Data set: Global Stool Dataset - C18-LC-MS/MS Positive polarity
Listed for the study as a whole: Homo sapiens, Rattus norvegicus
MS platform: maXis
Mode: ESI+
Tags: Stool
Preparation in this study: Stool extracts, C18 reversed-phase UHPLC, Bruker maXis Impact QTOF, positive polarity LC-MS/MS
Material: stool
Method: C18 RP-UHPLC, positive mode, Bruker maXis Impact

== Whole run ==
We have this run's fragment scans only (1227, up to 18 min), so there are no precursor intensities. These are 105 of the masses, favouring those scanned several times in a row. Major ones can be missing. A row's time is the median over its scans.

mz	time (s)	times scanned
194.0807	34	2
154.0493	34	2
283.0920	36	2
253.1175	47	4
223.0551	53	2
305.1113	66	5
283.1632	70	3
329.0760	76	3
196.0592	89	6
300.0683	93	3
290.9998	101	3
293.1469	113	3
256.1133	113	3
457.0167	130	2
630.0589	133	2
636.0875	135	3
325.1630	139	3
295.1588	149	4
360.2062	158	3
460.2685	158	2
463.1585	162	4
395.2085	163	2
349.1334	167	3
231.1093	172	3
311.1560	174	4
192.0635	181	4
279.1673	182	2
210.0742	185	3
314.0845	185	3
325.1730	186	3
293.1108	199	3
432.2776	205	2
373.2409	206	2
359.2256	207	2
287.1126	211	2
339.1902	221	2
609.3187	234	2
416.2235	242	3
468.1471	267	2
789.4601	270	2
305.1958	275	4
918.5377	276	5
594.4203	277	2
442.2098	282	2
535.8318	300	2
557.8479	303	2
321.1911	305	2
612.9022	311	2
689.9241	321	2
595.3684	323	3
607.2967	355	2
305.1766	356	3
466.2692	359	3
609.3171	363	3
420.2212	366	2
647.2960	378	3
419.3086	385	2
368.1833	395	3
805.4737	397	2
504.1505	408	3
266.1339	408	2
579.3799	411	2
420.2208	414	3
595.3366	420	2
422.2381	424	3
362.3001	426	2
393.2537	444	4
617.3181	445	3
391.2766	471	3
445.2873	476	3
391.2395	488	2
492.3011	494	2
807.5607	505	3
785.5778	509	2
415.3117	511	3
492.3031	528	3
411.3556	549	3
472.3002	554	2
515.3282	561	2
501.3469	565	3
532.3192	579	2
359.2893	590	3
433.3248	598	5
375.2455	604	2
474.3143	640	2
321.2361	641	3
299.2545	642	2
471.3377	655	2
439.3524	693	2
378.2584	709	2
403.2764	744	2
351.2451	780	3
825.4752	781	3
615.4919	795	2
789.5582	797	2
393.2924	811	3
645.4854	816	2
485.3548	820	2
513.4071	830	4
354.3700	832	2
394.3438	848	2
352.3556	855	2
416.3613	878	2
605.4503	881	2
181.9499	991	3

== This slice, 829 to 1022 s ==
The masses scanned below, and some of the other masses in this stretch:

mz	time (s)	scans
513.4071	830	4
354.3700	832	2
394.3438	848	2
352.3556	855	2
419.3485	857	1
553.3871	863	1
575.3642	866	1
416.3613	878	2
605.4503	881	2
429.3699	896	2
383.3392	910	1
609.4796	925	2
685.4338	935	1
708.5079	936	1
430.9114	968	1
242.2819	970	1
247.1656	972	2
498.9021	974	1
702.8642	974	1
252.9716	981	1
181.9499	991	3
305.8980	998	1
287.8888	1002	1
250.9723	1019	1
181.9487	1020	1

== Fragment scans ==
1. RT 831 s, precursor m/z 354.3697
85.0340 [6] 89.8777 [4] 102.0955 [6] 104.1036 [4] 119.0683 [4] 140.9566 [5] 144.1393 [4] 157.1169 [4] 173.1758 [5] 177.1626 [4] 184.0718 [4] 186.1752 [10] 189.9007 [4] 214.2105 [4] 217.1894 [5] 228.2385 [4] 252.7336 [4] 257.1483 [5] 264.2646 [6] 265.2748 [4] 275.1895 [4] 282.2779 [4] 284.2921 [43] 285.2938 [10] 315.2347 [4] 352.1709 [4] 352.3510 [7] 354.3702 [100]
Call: Composition C23H48NO+; not identified further. This scan alone may not settle the call.

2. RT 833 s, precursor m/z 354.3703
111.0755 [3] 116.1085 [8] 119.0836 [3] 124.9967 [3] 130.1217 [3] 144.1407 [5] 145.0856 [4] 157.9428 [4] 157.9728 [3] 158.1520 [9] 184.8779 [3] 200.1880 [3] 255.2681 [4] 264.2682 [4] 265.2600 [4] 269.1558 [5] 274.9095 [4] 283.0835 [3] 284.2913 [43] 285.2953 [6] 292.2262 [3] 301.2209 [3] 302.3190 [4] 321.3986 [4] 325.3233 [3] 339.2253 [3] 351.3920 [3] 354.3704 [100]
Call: Best ion formula, uncertain: C23H48NO+.

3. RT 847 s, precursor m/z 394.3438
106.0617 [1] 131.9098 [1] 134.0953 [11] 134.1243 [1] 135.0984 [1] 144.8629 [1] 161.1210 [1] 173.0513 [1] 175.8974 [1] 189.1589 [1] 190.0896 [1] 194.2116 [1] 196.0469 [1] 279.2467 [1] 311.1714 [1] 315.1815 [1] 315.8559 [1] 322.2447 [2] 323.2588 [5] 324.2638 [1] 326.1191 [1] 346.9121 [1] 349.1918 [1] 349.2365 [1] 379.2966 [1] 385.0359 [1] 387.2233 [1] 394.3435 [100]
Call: [M+H]+ of C28H43N; best candidate, uncertain: DODPA, CC(C)(C)CC(C)(C)c1ccc(Nc2ccc(C(C)(C)CC(C)(C)C)cc2)cc1. Likely class: Benzene and substituted derivatives. This scan alone may not settle the call.
Possible structures for C28H43N [M+H]+ (probability): DODPA, CC(C)(C)CC(C)(C)c1ccc(Nc2ccc(C(C)(C)CC(C)(C)C)cc2)cc1: 66%; CCCCCC(C)(C)c1ccc(Nc2ccc(C(C)(C)CCCCC)cc2)cc1: 11%; CCC(C)(C)C(C)(C)c1ccc(Nc2ccc(C(C)(C)C(C)(C)CC)cc2)cc1: 4%; something else: 19%
Peaks: 394.3435: C28H44N+ (precursor); 134.0953: C9H12N+

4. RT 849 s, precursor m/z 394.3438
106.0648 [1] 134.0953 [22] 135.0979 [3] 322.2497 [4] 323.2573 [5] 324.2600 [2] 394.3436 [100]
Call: Likely DODPA, CC(C)(C)CC(C)(C)c1ccc(Nc2ccc(C(C)(C)CC(C)(C)C)cc2)cc1 (C28H43N, [M+H]+). Likely class: Benzene and substituted derivatives.
Possible structures for C28H43N [M+H]+ (probability): DODPA, CC(C)(C)CC(C)(C)c1ccc(Nc2ccc(C(C)(C)CC(C)(C)C)cc2)cc1: 71%; CCCCCC(C)(C)c1ccc(Nc2ccc(C(C)(C)CCCCC)cc2)cc1: 12%; CCC(C)(C)C(C)(C)c1ccc(Nc2ccc(C(C)(C)C(C)(C)CC)cc2)cc1: 4%; something else: 13%
Peaks: 394.3436: C28H44N+ (precursor); 322.2497: C23H32N+ (*C(C)(C)c1ccc(Nc2ccc(C(C)(C)CC(C)(C)C)cc2)cc1); 134.0953: C9H12N+

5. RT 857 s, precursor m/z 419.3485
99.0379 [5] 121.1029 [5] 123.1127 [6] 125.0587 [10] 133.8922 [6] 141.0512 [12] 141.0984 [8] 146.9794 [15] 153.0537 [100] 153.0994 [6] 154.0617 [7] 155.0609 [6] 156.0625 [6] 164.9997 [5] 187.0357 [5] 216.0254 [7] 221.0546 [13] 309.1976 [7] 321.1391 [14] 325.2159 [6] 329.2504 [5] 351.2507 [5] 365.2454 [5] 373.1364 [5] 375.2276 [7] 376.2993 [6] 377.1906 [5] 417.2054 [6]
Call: Best ion formula, uncertain: C27H47O3+. This scan alone may not settle the call.
Peaks: 153.0537: C8H9O3+; 125.0587: C7H9O2+

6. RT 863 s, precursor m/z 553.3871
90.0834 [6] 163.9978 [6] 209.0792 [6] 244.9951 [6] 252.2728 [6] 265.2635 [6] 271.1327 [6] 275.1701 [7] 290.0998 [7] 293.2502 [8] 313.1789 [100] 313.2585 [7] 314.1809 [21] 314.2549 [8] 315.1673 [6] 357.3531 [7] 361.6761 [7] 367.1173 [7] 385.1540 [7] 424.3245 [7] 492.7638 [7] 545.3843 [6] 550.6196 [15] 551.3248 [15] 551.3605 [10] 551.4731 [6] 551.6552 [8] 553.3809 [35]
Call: [M+Na]+ of C33H54O5; a weak lead is vitamin e succinate, Cc1c(C)c2c(c(C)c1OC(=O)CCC(=O)O)CCC(C)(CCCC(C)CCCC(C)CCCC(C)C)O2 or something close to it.
Peaks: 553.3809: C33H54NaO5+ (precursor); 357.3531: C26H45+ loss of C7H9NaO5; 271.1327: C17H19O3+

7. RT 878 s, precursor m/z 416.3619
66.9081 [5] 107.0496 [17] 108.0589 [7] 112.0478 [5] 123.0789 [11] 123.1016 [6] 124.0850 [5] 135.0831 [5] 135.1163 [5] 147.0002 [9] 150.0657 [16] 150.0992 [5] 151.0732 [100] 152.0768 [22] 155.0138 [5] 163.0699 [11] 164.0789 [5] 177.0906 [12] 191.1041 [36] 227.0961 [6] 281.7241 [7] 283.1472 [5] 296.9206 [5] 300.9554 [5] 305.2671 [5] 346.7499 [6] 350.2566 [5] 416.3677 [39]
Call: Fragments with one fitting formula: 135.1163 C10H15+. Candidate ion formulas, none certain: C26H46N3O+, score 0.16.

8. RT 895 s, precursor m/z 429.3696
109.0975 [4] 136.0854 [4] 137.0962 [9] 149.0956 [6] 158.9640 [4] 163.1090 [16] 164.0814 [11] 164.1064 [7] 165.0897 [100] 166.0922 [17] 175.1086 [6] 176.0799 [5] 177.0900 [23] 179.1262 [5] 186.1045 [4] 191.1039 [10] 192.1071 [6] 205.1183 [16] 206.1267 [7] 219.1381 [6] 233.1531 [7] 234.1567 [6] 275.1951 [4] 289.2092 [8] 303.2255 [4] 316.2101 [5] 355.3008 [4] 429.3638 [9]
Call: Composition C29H49O2+; not identified further. This scan alone may not settle the call.
Peaks: 355.3008: C25H39O+ loss of C4H10O; 233.1531: C15H21O2+ loss of C14H28; 219.1381: C14H19O2+; 177.0900: C11H13O2+; 165.0897: C10H13O2+; 149.0956: C10H13O+; 137.0962: C9H13O+

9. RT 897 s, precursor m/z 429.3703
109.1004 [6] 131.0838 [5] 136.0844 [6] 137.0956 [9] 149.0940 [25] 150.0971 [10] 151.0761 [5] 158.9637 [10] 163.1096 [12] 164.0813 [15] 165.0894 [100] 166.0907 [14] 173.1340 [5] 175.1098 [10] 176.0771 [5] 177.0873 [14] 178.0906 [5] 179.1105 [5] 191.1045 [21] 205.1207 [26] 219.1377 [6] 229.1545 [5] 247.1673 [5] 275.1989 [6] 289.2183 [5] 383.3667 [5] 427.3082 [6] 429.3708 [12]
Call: Composition C29H49O2+; not identified further. Likely class: Prenol lipids. This scan alone may not settle the call.
Peaks: 383.3667: C28H47+ loss of CH2O2; 275.1989: C18H27O2+ loss of C11H22; 247.1673: C16H23O2+ loss of C13H26; 219.1377: C14H19O2+; 205.1207: C13H17O2+; 175.1098: C12H15O+; 165.0894: C10H13O2+; 151.0761: C9H11O2+; 137.0956: C9H13O+; 131.0838: C10H11+; 109.1004: C8H13+

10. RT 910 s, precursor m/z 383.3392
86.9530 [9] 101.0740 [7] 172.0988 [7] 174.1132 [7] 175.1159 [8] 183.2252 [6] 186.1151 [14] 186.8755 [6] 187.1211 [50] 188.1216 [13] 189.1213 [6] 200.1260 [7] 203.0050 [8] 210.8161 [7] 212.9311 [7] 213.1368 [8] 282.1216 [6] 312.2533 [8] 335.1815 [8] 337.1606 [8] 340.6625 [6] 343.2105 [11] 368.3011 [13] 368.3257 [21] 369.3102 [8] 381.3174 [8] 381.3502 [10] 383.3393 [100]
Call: Best ion formula, uncertain: C26H43N2+. This scan alone may not settle the call.

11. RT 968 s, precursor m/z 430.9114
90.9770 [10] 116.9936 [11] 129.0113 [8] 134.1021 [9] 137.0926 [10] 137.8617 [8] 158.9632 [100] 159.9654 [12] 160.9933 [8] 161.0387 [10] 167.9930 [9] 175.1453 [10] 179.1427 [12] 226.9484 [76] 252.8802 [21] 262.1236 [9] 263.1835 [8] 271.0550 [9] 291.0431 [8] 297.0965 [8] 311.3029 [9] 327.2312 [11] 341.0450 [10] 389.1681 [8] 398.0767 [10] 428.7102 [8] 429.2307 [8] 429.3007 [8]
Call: Likely salt cluster ion. This scan alone may not settle the call.

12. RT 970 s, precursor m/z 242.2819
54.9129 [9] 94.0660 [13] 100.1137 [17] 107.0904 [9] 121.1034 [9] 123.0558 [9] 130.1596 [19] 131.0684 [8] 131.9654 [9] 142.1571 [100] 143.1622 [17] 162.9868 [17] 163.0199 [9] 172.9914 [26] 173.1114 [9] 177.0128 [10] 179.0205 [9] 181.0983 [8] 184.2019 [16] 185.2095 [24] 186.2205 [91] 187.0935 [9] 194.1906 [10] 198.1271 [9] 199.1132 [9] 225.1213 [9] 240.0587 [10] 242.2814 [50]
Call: Composition C16H36N+; not identified further. This scan alone may not settle the call. Much of the strong signal is not assigned to this ion.

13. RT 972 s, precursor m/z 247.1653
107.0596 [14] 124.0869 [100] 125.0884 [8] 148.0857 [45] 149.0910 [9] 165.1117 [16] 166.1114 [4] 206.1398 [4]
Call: Best ion formula, uncertain: C12H19N6+.
Peaks: 165.1117: C8H13N4+ loss of C4H6N2; 148.0857: C8H10N3+ loss of C4H9N3; 124.0869: C6H10N3+ loss of C6H9N3; 107.0596: C6H7N2+ loss of C6H12N4

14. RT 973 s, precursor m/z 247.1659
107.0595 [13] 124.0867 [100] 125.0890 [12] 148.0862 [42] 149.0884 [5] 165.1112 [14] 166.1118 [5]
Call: Best ion formula, uncertain: C12H19N6+. This scan alone may not settle the call.
Peaks: 148.0862: C8H10N3+ loss of C4H9N3; 124.0867: C6H10N3+ loss of C6H9N3; 107.0595: C6H7N2+ loss of C6H12N4

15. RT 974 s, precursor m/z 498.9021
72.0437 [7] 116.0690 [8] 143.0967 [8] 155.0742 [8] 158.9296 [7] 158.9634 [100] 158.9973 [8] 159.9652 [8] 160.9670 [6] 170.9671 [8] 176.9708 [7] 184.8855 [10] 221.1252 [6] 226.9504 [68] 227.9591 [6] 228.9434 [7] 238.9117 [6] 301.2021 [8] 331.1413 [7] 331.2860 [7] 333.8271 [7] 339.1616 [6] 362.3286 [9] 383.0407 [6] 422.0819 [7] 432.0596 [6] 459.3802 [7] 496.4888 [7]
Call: Likely salt cluster ion. This scan alone may not settle the call.

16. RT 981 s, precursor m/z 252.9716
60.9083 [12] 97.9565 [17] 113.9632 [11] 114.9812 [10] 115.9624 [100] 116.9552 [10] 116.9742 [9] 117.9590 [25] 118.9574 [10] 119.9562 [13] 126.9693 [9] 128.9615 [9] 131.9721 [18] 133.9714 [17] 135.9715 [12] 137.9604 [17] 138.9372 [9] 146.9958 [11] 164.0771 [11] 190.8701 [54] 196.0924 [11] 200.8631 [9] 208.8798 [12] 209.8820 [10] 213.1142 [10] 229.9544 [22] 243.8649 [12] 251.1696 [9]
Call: Likely inorganic or metal-containing ion. This scan alone may not settle the call.

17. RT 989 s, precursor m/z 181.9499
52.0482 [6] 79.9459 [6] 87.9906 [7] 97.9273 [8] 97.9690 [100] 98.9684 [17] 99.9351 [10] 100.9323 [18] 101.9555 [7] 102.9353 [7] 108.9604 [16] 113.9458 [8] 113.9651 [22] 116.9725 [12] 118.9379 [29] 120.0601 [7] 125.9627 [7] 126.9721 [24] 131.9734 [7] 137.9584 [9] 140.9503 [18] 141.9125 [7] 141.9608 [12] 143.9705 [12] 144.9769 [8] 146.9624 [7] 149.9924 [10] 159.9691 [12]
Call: Likely inorganic or metal-containing ion. This scan alone may not settle the call.

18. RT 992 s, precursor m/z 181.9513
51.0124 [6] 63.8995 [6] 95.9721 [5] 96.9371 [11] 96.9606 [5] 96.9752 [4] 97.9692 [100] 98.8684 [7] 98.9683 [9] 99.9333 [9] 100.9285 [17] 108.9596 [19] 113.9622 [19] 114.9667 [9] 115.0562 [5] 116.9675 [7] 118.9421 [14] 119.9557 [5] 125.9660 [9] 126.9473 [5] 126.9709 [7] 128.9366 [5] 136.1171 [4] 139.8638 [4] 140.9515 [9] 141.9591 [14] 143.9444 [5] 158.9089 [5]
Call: Likely inorganic or metal-containing ion.

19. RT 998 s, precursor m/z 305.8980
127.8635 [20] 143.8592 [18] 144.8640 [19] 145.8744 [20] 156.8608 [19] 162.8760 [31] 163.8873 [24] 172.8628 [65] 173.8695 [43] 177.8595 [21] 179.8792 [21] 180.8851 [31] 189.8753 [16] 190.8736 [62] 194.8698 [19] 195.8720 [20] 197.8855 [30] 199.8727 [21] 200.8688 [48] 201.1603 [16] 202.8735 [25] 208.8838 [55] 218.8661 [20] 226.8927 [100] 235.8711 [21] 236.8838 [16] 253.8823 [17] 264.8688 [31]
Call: Likely inorganic or metal-containing ion. This scan alone may not settle the call.

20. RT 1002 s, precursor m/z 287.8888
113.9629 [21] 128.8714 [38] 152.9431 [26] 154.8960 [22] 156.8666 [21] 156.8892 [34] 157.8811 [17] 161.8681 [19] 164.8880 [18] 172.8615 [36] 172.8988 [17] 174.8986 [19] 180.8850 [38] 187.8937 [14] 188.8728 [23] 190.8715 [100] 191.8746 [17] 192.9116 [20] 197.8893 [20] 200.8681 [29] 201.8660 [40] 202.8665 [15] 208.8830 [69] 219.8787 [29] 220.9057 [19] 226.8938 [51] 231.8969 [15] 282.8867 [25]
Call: Best ion formula, uncertain: C4H5Cl2KNO5S+. This scan alone may not settle the call.

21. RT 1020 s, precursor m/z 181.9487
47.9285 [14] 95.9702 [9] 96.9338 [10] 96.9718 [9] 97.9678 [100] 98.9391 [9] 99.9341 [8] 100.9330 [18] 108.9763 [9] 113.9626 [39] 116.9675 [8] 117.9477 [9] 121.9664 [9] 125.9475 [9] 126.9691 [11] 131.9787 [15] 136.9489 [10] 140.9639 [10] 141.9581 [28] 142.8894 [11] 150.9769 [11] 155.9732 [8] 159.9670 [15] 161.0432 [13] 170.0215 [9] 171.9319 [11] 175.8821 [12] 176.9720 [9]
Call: Likely inorganic or metal-containing ion. This scan alone may not settle the call.

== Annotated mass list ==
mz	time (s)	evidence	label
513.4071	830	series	likely an ethoxylated polymer, in a series with steps of C2H4O
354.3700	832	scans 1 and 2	probably C23H48NO+
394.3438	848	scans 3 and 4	likely DODPA, C28H43N [M+H]+, usually a lab contaminant
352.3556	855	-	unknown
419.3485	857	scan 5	tentatively C27H47O3+
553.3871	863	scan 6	tentatively vitamin e succinate or an isomer, C33H54O5 [M+Na]+
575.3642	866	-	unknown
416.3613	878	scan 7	unknown
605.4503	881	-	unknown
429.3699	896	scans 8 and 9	probably C29H49O2+
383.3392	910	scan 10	tentatively C26H43N2+
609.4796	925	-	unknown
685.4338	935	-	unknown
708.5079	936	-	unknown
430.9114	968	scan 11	probably a salt cluster ion
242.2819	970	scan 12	probably C16H36N+ (the spectrum may be mixed)
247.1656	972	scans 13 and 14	tentatively C12H19N6+
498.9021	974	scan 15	probably a salt cluster ion
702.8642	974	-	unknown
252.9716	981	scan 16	probably an inorganic or metal-containing ion
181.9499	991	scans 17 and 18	probably an inorganic or metal-containing ion
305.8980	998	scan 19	probably an inorganic or metal-containing ion
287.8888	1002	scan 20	tentatively C4H5Cl2KNO5S+
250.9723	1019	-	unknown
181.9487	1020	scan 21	probably an inorganic or metal-containing ion